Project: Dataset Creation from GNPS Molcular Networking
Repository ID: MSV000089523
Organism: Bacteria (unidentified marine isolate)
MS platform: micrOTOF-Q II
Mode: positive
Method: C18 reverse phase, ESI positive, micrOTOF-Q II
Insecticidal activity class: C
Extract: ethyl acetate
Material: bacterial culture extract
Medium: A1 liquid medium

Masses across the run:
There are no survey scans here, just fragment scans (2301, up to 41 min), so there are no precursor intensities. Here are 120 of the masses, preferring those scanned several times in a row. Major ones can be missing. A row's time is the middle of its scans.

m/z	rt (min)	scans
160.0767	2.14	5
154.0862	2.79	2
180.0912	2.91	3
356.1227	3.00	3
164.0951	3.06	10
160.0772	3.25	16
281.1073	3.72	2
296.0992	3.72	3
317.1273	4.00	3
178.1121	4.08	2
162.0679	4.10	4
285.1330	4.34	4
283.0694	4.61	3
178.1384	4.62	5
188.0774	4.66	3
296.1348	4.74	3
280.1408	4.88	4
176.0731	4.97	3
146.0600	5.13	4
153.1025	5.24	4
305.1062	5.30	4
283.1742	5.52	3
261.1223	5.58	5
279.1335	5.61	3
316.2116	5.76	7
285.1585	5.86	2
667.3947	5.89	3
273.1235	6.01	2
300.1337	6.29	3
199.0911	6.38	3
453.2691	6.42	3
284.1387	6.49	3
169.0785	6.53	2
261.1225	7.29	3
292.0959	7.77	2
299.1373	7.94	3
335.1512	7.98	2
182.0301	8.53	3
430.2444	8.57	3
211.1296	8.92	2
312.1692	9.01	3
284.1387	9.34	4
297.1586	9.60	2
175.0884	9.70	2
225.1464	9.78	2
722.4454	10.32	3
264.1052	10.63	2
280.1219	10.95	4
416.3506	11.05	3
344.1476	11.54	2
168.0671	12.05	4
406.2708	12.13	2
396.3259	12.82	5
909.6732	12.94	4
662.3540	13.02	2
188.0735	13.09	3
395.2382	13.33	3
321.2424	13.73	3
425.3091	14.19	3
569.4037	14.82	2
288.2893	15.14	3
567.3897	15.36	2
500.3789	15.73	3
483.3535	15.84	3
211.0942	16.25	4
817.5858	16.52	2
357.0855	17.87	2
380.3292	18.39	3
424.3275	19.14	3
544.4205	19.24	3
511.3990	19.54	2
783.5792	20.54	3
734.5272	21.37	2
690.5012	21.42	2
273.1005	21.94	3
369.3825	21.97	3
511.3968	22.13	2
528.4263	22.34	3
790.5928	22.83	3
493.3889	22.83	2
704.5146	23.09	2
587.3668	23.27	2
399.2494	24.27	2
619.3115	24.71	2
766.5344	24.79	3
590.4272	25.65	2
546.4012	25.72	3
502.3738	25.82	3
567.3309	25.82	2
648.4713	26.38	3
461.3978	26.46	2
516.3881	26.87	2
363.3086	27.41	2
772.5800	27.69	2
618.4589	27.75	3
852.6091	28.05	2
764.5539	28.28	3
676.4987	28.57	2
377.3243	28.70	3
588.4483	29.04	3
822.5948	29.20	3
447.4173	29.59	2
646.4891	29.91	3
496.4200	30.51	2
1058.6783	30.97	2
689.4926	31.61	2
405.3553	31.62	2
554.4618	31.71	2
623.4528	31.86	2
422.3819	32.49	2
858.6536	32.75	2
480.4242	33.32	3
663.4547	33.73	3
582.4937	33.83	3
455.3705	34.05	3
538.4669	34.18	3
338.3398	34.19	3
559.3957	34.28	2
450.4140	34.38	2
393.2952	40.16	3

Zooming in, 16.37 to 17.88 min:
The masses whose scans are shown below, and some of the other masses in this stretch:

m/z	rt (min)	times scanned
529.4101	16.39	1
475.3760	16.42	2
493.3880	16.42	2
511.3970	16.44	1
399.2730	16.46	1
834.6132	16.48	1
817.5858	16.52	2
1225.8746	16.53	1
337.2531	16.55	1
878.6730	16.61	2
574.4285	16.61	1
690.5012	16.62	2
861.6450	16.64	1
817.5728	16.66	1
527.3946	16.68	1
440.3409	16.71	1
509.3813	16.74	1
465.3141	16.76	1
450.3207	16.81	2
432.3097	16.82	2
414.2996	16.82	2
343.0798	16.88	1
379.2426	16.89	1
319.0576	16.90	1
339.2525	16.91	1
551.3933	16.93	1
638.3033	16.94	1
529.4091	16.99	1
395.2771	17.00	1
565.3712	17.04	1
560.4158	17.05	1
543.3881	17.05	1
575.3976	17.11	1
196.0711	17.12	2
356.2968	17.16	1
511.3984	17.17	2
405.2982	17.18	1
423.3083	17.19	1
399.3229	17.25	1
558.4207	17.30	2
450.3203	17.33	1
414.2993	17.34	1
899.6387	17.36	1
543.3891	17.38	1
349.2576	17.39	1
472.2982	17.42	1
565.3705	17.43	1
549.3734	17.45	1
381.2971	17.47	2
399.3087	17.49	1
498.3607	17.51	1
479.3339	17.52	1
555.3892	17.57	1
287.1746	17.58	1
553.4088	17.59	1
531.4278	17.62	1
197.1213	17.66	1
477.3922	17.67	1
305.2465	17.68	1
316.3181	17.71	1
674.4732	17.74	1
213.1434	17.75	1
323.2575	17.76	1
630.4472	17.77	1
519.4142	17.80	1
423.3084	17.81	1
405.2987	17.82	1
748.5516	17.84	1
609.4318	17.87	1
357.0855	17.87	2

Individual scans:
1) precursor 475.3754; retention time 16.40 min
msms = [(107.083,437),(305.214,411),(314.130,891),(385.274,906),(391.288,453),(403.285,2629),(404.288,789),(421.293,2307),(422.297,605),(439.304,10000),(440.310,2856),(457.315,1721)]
Tentative composition C30H51O4+. This ion alone may not settle the call. Some main peaks are unassigned, so the spectrum may be mixed.

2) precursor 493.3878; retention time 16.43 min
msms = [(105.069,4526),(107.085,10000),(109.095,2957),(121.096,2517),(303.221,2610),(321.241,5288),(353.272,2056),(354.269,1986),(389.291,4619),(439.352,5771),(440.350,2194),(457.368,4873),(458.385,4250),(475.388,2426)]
Tentative composition C30H53O5+. This scan alone may not settle the call.

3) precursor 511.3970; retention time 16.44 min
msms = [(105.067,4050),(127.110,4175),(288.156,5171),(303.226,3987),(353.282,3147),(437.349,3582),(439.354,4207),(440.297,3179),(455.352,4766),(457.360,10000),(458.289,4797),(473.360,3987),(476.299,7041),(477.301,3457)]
Tentative composition C30H55O6+. This ion alone may not settle the call. Some main peaks are unassigned, so the spectrum may be mixed.

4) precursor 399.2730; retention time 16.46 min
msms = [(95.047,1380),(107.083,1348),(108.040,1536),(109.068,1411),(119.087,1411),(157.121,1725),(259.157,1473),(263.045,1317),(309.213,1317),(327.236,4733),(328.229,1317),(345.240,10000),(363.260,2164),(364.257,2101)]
Neutral losses: 3 H2O to 345.240.

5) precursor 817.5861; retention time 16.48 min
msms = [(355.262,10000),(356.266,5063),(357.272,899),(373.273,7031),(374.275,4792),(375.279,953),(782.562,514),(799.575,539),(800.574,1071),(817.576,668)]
Composition C48H81O10+; not identified further. Likely class: Steroids and steroid derivatives.
Fragment ions:
  355.262 C24H35O2+
  373.273 C24H37O3+
  799.575 C48H79O9+ (H2O lost)
  817.576 precursor

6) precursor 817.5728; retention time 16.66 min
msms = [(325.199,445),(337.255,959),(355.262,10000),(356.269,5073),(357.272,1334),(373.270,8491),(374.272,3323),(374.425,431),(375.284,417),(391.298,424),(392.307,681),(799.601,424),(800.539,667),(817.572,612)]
Tentative composition C48H81O10+.
Fragment ions:
  325.199 C18H29O5+
  355.262 C24H35O2+
  373.270 C24H37O3+
  375.284 C24H39O3+
  391.298 C28H39O+
  817.572 precursor

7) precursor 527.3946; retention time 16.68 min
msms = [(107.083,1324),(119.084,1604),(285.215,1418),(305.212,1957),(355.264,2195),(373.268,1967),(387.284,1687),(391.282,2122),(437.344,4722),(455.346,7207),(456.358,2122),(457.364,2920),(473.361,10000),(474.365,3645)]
Neutral losses: 3 H2O to 473.361.

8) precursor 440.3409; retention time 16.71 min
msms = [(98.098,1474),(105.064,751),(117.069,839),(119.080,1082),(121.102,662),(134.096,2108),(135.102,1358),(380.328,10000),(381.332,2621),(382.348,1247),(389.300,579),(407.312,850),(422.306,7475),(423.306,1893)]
Small ions: 121.102 C9H13+, 105.064 C3H9N2O2+.

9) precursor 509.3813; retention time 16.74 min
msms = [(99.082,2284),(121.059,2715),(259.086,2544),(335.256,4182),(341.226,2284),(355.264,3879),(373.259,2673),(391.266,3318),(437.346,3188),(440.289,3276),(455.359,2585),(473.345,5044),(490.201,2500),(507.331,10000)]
Small ions: 99.082 C6H11O+.

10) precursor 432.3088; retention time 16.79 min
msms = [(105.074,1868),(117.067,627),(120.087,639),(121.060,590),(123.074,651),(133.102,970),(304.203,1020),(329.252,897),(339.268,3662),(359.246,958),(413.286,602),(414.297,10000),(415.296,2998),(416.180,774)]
Composition C26H42NO4+; not identified further.
Fragment ions:
  133.102 C10H13+
  339.268 C24H35O+ (C2H7NO3 lost)
  414.297 C26H40NO3+ (H2O lost)

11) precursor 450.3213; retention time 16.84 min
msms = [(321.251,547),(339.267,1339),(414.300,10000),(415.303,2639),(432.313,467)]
[M+H]+ of C26H43NO5: Glycoursodeoxycholic acid, CC(CCC(=O)NCC(=O)O)C1CCC2C3C(O)CC4CC(O)CCC4(C)C3CCC12C, or an isomer much like it. Likely class: Steroids and steroid derivatives.
Fragment ions:
  339.267 C24H35O+
  414.300 C26H40NO3+ (2 H2O lost)
  432.313 C26H42NO4+ (H2O lost)

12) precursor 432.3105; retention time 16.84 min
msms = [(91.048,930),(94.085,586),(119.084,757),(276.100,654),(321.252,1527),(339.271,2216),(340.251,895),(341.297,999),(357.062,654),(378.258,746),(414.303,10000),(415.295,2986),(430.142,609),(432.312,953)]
Comes out with scan 11, and the two masses fit one molecule, C26H43NO5, as [M+H]+ there and [M+H-H2O]+ here. The ion is then C26H42NO4+.
Fragment ions:
  119.084 C9H11+
  321.252 C24H33+
  378.258 C22H36NO4+ (C4H6 lost)
  414.303 C26H40NO3+ (H2O lost)
  432.312 precursor

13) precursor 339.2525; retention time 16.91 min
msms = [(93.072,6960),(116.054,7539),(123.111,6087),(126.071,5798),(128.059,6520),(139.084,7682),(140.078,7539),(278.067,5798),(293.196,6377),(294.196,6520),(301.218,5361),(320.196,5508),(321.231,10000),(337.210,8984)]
Neutral losses: C2H7N to 294.196.

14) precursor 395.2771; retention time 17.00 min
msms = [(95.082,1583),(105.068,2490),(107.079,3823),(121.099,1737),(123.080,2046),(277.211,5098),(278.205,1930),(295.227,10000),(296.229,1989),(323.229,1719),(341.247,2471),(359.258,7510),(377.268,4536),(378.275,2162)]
Small ions: 107.079 C3H11N2O2+.

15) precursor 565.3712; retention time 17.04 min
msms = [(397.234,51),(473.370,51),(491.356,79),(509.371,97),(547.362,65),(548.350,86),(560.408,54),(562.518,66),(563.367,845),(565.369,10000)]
Tentative composition C30H54NaO8+. This ion alone may not settle the call.

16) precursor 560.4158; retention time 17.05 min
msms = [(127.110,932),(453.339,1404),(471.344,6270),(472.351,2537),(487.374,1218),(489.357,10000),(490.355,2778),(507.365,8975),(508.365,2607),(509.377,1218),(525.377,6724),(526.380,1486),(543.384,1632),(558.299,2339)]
Tentative composition C30H58NO8+.
Fragment ions:
  127.110 C8H15O+
  453.339 C23H49O8+
  471.344 C30H47O4+
  489.357 C30H49O5+
  490.355 C29H48NO5+
  507.365 C30H51O6+ (2 H2O + NH3 lost)
  508.365 C29H50NO6+
  525.377 C30H53O7+ (H2O + NH3 lost)
  543.384 C30H55O8+ (NH3 lost)

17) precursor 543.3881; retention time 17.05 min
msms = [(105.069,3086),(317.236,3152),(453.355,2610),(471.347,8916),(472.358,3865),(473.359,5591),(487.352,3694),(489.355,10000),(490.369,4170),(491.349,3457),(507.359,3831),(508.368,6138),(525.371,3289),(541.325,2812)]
Tentative composition C30H55O8+.

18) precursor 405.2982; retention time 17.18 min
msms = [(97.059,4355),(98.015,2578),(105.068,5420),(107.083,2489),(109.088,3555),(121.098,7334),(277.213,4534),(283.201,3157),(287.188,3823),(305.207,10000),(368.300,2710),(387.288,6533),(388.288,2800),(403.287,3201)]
Neutral losses: H2O to 387.288. Candidate ion formulas, none certain: C20H41N2O6+ 0.16.

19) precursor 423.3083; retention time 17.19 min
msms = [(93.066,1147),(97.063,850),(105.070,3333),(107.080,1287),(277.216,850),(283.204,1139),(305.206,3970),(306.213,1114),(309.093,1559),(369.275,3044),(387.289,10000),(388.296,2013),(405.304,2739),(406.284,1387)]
Neutral losses: 3 H2O to 369.275.

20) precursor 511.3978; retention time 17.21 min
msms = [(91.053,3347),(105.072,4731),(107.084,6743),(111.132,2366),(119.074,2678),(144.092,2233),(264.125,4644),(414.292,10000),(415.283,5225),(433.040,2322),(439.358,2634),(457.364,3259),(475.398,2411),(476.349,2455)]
Neutral losses: 3 H2O to 457.364.

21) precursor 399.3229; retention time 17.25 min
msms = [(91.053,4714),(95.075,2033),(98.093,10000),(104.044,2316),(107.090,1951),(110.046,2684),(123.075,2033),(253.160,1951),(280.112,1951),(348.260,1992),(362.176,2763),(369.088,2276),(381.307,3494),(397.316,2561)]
Neutral losses: H2O to 381.307.

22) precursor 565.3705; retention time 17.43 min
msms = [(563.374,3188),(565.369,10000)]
Tentative composition C30H54NaO8+. This ion alone may not settle the call.

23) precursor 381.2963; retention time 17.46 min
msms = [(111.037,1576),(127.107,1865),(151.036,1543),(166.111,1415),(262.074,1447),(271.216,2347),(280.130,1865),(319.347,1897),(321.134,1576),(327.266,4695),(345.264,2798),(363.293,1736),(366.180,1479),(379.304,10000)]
Not annotated.

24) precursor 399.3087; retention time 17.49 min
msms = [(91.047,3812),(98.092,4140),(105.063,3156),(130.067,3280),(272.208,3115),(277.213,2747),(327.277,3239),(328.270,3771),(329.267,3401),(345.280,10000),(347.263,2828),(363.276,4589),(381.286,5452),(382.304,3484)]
No annotation.

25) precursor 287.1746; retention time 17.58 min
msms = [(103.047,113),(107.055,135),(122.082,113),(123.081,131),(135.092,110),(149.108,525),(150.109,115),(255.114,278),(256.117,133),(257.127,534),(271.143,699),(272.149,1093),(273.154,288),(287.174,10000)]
Tentative composition C17H23N2O2+.
Fragment ions:
  123.081 C8H11O+
  135.092 C8H11N2+
  149.108 C9H13N2+
  257.127 C15H17N2O2+ (C2H6 lost)
  271.143 C16H19N2O2+ (CH4 lost)
  287.174 precursor

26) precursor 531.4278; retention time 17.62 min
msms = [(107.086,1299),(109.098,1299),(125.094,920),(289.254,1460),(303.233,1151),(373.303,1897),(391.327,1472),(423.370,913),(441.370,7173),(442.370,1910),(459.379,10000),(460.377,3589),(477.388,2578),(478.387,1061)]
Small ions: 107.086 C8H11+.

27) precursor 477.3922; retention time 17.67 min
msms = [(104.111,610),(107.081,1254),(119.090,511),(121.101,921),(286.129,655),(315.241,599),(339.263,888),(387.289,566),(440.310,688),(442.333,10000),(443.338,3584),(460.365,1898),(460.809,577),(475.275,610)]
Neutral losses: NH3 to 460.365. Small ions: 121.101 C9H13+.

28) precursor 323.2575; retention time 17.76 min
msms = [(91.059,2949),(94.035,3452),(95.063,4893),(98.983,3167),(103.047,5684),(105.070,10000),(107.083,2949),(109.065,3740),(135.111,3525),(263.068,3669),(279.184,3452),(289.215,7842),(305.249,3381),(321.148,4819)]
Tentative composition C20H35O3+. Some main peaks are unassigned, so the spectrum may be mixed.

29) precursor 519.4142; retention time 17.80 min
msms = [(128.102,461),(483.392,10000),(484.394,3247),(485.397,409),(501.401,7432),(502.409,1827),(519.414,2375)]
Likely formula C31H54N2O4 ([M+H]+, ion C31H55N2O4+). Likely class: Steroids and steroid derivatives.
Fragment ions:
  483.392 C31H51N2O2+ (2 H2O lost)
  501.401 C31H53N2O3+ (H2O lost)
  519.414 precursor
Ranked candidates for C31H54N2O4 [M+H]+:
  CC(=O)NCCCCCNC(=O)CCC(C)C1CCC2C3CCC4CC(O)CCC4(C)C3CC(O)C12C (in silico) 0.16
  none of these 0.84

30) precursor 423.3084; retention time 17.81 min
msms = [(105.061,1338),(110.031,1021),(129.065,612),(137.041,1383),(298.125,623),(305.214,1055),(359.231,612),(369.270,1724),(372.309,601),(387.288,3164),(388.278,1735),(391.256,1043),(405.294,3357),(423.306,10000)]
Neutral losses: H2O to 405.294, 2 H2O to 387.288.

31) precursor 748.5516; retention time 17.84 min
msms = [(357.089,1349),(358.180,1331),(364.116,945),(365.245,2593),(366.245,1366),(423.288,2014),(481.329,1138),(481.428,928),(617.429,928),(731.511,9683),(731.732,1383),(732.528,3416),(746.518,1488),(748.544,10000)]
Candidate ion formulas, none certain: C40H79NO9P+ 0.19; C47H74NO6+ 0.14.

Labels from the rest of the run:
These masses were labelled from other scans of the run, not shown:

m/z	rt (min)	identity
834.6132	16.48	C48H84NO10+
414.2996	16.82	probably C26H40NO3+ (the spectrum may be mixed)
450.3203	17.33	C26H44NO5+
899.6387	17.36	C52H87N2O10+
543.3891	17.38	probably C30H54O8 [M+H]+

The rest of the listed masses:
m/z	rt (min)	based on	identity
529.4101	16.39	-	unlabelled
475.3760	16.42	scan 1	tentatively C30H51O4+ (the spectrum may be mixed)
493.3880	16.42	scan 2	tentatively C30H53O5+
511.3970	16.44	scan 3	tentatively C30H55O6+ (the spectrum may be mixed)
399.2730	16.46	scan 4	unlabelled
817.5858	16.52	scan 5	C48H81O10+
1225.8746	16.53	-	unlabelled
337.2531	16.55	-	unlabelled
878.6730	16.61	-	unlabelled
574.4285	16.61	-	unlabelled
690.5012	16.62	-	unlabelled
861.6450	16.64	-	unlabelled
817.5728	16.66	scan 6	tentatively C48H81O10+
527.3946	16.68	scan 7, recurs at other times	unlabelled (perhaps background, or a peak's tail)
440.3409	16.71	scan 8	unlabelled
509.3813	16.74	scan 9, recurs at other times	unlabelled (perhaps background, or a peak's tail)
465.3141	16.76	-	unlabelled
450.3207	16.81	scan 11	Glycoursodeoxycholic acid or an isomer, C26H43NO5 [M+H]+
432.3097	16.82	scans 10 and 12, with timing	probably [M+H-H2O]+ of the molecule that gives 450.3207 (Glycoursodeoxycholic acid or an isomer)
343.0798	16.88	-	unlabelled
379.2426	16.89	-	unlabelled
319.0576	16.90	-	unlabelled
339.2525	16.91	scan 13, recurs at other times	unlabelled (perhaps background, or a peak's tail)
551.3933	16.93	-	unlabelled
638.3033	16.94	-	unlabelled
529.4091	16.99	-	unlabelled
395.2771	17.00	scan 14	unlabelled
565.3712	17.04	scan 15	tentatively C30H54NaO8+
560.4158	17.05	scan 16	tentatively C30H58NO8+
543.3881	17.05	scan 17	tentatively C30H55O8+
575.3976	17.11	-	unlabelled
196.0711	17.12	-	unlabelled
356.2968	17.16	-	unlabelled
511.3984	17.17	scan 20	unlabelled
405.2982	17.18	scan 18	unlabelled
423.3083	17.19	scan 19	unlabelled
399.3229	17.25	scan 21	unlabelled
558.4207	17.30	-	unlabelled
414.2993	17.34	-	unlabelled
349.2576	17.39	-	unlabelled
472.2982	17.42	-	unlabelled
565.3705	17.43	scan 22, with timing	probably [M+Na]+ of the molecule that gives 543.3891 (C30H54O8)
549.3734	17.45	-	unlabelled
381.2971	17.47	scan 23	unlabelled
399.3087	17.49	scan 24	unlabelled
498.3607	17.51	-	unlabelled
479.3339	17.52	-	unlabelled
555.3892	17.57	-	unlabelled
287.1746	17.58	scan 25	tentatively C17H23N2O2+
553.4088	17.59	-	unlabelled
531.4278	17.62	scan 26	unlabelled
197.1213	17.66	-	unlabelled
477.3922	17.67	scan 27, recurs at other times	unlabelled (perhaps background, or a peak's tail)
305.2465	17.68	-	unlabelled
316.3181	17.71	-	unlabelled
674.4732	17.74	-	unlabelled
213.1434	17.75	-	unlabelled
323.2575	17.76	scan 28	tentatively C20H35O3+ (the spectrum may be mixed)
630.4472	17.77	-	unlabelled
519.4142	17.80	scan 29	probably C31H54N2O4 [M+H]+
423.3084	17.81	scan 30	unlabelled
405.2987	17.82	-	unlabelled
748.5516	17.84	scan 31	unlabelled
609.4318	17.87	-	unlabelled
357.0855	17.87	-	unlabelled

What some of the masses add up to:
- At 16.81 min, 2 masses probably come from one molecule, Glycoursodeoxycholic acid or an isomer (C26H43NO5): 450.3207 [M+H]+ and 432.3097 [M+H-H2O]+.
- At 17.38 min, 2 masses probably come from one molecule, C30H54O8: 543.3891 [M+H]+ and 565.3705 [M+Na]+.